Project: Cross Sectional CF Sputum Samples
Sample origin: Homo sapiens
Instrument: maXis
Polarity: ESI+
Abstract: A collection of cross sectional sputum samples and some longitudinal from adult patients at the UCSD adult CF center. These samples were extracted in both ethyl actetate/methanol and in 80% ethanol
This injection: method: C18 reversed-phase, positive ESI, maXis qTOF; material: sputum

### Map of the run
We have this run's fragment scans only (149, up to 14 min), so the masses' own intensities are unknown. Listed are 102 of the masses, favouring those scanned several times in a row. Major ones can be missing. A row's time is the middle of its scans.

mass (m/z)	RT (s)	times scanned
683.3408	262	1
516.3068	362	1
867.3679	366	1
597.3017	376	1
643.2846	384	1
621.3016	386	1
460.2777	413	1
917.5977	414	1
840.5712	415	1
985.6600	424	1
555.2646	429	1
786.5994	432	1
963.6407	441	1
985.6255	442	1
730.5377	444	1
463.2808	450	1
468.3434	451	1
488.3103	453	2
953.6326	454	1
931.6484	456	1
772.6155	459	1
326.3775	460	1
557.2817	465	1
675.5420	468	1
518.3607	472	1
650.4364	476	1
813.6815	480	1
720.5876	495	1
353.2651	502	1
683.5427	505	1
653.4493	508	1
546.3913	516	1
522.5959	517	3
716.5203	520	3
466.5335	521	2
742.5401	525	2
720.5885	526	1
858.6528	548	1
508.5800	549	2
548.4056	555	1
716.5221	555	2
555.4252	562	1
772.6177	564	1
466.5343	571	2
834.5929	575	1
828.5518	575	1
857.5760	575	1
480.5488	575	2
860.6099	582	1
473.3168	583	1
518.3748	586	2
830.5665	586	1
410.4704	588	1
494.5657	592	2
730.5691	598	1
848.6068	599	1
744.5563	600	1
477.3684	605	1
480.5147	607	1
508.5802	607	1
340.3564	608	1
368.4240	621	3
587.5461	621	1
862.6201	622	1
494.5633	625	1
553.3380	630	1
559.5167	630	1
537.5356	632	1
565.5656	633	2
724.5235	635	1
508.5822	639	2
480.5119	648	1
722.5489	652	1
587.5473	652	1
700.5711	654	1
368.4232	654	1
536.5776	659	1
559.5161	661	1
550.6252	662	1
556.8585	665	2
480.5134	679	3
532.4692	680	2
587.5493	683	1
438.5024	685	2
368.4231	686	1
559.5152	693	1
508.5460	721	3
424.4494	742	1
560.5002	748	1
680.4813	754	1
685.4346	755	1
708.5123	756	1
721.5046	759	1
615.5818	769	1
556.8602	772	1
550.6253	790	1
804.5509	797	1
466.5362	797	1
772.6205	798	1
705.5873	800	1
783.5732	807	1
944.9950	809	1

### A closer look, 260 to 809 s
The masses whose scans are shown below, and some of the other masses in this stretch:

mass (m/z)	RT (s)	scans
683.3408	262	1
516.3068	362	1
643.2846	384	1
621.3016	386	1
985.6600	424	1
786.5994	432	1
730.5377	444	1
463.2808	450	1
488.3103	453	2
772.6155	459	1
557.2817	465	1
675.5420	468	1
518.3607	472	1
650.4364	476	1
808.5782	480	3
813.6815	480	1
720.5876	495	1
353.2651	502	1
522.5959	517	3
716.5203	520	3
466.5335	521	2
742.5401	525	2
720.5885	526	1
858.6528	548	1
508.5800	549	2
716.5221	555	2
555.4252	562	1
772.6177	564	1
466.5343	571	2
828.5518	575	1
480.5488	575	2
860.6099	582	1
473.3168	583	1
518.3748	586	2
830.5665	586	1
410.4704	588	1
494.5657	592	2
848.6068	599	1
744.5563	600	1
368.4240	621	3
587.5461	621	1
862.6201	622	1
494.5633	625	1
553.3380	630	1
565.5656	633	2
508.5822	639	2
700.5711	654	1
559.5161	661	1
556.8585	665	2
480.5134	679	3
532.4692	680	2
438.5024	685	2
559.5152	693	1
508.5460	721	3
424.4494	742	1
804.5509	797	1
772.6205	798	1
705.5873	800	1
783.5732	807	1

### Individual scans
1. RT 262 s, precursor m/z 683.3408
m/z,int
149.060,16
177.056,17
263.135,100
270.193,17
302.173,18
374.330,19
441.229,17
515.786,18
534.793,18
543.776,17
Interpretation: Ion C37H44FN8O4+; neutral C37H43FN8O4, RDBE 20; structure open.
Peak formulas, by exact mass:
  263.135: C10H15N8O+

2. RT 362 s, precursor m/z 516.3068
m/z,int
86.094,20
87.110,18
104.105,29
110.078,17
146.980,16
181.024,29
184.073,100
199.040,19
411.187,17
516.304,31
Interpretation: Tentatively the lipid LPC 18:4 (C26H46NO7P, [M+H]+).

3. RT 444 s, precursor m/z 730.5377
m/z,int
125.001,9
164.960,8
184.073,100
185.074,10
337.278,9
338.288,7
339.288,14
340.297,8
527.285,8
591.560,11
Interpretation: Probably PC 32:2, C40H76NO8P, as [M+H]+.
Peak formulas, by exact mass:
  339.288: C21H39O3+
  125.001: C2H6O4P+

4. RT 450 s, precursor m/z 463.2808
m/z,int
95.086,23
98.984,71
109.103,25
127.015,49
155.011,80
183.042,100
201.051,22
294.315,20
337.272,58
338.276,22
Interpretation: Ion formula probably C23H44O7P+.
Peak formulas, by exact mass:
  337.272: C21H37O3+
  201.051: C5H14O6P+
  183.042: C5H12O5P+
  155.011: C3H8O5P+
  127.015: C2H8O4P+
  98.984: H4O4P+
  95.086: C7H11+
Ranked candidates for C23H43O7P [M+H]+:
  CCCCCC=CCC=CCCCCCCCC(=O)OCC(O)COP(=O)(O)OCC: 38%
  something else: 62%

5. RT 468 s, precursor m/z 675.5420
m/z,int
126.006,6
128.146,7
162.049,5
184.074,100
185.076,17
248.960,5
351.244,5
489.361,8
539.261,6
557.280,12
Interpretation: Lipid: SM 32:1;O2 (C37H75N2O6P, [M+H]+).

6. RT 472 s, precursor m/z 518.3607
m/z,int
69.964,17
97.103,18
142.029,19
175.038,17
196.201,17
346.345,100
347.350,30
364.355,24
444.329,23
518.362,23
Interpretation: Ion formula probably C27H53NO6P+. This scan alone may not settle the call.

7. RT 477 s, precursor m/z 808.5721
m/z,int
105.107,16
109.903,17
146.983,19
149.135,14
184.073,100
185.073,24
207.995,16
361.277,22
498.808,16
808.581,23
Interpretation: Ion formula probably C42H83NO11P+.
Peak formulas, by exact mass:
  361.277: C26H35N+•
Ranked candidates for C42H82NO11P [M+H]+:
  CCCCCCCCCCCCCCCC(=O)OCC(COP(=O)([O-])OCC[N+](C)(C)C)OC(=O)CCCCCCCC1OOC(CCCCCCCC)O1: 45%
  something else: 55%

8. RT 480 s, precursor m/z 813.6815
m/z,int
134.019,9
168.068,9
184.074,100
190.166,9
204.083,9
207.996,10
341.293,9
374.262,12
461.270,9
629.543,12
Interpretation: SM 42:2;O2, C47H93N2O6P, [M+H]+; sphingomyelin by its class-specific fragments.
Peak formulas, by exact mass:
  341.293: C23H37N2+

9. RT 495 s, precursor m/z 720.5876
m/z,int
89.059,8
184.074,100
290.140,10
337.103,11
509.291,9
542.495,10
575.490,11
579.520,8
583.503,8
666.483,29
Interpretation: Level 3: PC O-32:0 | C40H82NO7P | [M+H]+.

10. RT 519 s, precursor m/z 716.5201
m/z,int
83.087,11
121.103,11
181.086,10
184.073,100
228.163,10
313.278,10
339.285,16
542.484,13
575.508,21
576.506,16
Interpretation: Ion formula probably C39H75NO8P+. Likely class: Glycerophospholipids.
Peak formulas, by exact mass:
  181.086: C10H13O3+

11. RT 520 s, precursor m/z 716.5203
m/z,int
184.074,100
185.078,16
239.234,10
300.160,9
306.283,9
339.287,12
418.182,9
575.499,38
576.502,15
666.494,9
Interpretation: Ion formula C39H75NO8P+; adduct and structure open. Likely class: Glycerophospholipids.
Peak formulas, by exact mass:
  575.499: C37H67O4+
  300.160: C18H22NO3+

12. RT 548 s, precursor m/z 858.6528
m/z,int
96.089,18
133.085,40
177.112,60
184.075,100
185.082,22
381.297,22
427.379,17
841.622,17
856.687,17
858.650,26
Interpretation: No formula scored well. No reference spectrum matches.

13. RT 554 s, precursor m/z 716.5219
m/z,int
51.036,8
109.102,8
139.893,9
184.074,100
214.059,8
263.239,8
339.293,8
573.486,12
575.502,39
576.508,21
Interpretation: Ion formula C39H75NO8P+; adduct and structure open. Likely class: Glycerophospholipids.
Peak formulas, by exact mass:
  576.508: C33H71NO4P+
  575.502: C37H67O4+
  573.486: C37H65O4+
  109.102: C8H13+

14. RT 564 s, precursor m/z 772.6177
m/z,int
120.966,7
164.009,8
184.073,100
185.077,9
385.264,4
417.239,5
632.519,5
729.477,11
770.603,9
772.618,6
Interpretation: Probably PC O-36:2, C44H86NO7P, as [M+H]+.
Peak formulas, by exact mass:
  772.618: C44H87NO7P+ (precursor)
  417.239: C21H38O6P+

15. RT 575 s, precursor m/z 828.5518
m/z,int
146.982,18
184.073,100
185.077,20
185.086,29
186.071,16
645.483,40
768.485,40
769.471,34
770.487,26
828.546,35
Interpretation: Ion formula probably C46H80NNaO8P+. Another ion of the same compound would help confirm this.

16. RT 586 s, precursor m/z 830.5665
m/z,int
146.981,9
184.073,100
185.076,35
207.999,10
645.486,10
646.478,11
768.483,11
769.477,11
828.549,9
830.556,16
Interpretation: Ion formula C48H81NO8P+; adduct and structure open. Likely class: Glycerophospholipids.
Peak formulas, by exact mass:
  207.999: C5H7NO6P+

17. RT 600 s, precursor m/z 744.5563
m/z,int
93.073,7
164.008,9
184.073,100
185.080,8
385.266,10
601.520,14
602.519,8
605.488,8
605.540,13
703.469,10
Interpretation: Ion formula probably C41H79NO8P+.
Peak formulas, by exact mass:
  605.488: C34H70O6P+
  601.520: C39H69O4+
  185.080: C9H13O4+

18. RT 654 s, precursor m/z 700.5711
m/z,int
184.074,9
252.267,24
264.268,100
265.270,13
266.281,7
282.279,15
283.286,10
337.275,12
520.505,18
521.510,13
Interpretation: [M+H]+ of HexCer 18:1;O2/16:0, C40H77NO8 (rule-based lipid annotation).
Peak formulas, by exact mass:
  521.510: C38H65+
  337.275: C21H37O3+
  282.279: C18H36NO+
  264.268: C18H34N+
  252.267: C17H34N+

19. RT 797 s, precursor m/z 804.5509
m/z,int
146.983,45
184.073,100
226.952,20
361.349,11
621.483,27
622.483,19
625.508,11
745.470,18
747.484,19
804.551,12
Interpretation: Probably PC 38:7, C46H78NO8P, as [M+H]+.
Peak formulas, by exact mass:
  804.551: C46H79NO8P+ (precursor)
  747.484: C42H70NO8P+•
  361.349: C25H45O+

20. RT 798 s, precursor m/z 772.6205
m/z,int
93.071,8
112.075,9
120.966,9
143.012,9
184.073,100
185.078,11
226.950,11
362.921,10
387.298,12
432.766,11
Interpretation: Level 3: PC O-36:2 | C44H86NO7P | [M+H]+.
Peak formulas, by exact mass:
  112.075: C6H10NO+

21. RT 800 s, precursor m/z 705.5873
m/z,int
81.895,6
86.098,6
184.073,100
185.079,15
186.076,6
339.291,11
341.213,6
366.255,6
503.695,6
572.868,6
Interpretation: Lipid: SM 34:0;O2 (C39H81N2O6P, [M+H]+).

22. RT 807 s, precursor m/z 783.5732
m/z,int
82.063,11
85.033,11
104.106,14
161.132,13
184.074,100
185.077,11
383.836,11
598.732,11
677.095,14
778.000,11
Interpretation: Low-mass fragments fit 161.132 C12H17+, 104.106 C5H14NO+. No formula scored well. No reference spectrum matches.

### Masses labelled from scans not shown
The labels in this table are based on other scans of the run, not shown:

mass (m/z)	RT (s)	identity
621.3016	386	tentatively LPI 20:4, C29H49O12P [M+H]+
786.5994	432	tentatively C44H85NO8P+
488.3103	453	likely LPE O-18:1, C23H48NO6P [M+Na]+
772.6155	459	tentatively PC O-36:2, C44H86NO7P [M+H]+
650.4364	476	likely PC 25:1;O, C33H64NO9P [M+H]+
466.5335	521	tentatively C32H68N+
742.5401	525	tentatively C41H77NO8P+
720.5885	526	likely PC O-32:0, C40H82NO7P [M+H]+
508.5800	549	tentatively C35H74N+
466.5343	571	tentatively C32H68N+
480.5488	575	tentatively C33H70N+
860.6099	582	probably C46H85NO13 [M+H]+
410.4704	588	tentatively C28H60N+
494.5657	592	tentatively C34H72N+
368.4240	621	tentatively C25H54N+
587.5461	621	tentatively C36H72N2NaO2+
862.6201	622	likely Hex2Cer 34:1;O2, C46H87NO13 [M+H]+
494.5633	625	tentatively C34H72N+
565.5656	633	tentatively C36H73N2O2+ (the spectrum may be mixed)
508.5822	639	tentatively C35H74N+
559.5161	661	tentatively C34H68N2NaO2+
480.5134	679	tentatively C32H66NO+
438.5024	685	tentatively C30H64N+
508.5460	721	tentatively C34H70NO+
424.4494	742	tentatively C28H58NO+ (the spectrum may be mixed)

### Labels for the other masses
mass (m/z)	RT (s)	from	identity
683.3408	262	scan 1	C37H44FN8O4+
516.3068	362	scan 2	tentatively LPC 18:4, C26H46NO7P [M+H]+
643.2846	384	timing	probably [M+Na]+ of the molecule that gives 621.3016 (tentatively LPI 20:4)
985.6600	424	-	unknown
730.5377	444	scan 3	likely PC 32:2, C40H76NO8P [M+H]+
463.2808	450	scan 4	tentatively C23H44O7P+
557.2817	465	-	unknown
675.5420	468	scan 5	SM 32:1;O2, C37H75N2O6P [M+H]+
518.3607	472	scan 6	tentatively C27H53NO6P+
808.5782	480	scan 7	tentatively C42H83NO11P+
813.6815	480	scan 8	SM 42:2;O2, C47H93N2O6P [M+H]+
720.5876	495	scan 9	PC O-32:0, C40H82NO7P [M+H]+
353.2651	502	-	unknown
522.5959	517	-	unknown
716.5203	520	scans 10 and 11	tentatively C39H75NO8P+
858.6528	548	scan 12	unknown
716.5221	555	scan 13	C39H75NO8P+
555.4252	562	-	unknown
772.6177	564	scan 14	likely PC O-36:2, C44H86NO7P [M+H]+
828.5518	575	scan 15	tentatively C46H80NNaO8P+
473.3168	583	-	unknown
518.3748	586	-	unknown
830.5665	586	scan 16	C48H81NO8P+
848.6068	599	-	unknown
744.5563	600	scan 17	tentatively C41H79NO8P+
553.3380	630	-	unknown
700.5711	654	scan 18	HexCer 18:1;O2/16:0, C40H77NO8 [M+H]+
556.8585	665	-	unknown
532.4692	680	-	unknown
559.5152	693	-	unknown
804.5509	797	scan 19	likely PC 38:7, C46H78NO8P [M+H]+
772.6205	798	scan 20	PC O-36:2, C44H86NO7P [M+H]+
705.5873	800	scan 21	SM 34:0;O2, C39H81N2O6P [M+H]+
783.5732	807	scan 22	unknown

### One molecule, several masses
- At 386 s, 2 masses probably come from one molecule, tentatively LPI 20:4 (C29H49O12P): 621.3016 [M+H]+ and 643.2846 [M+Na]+.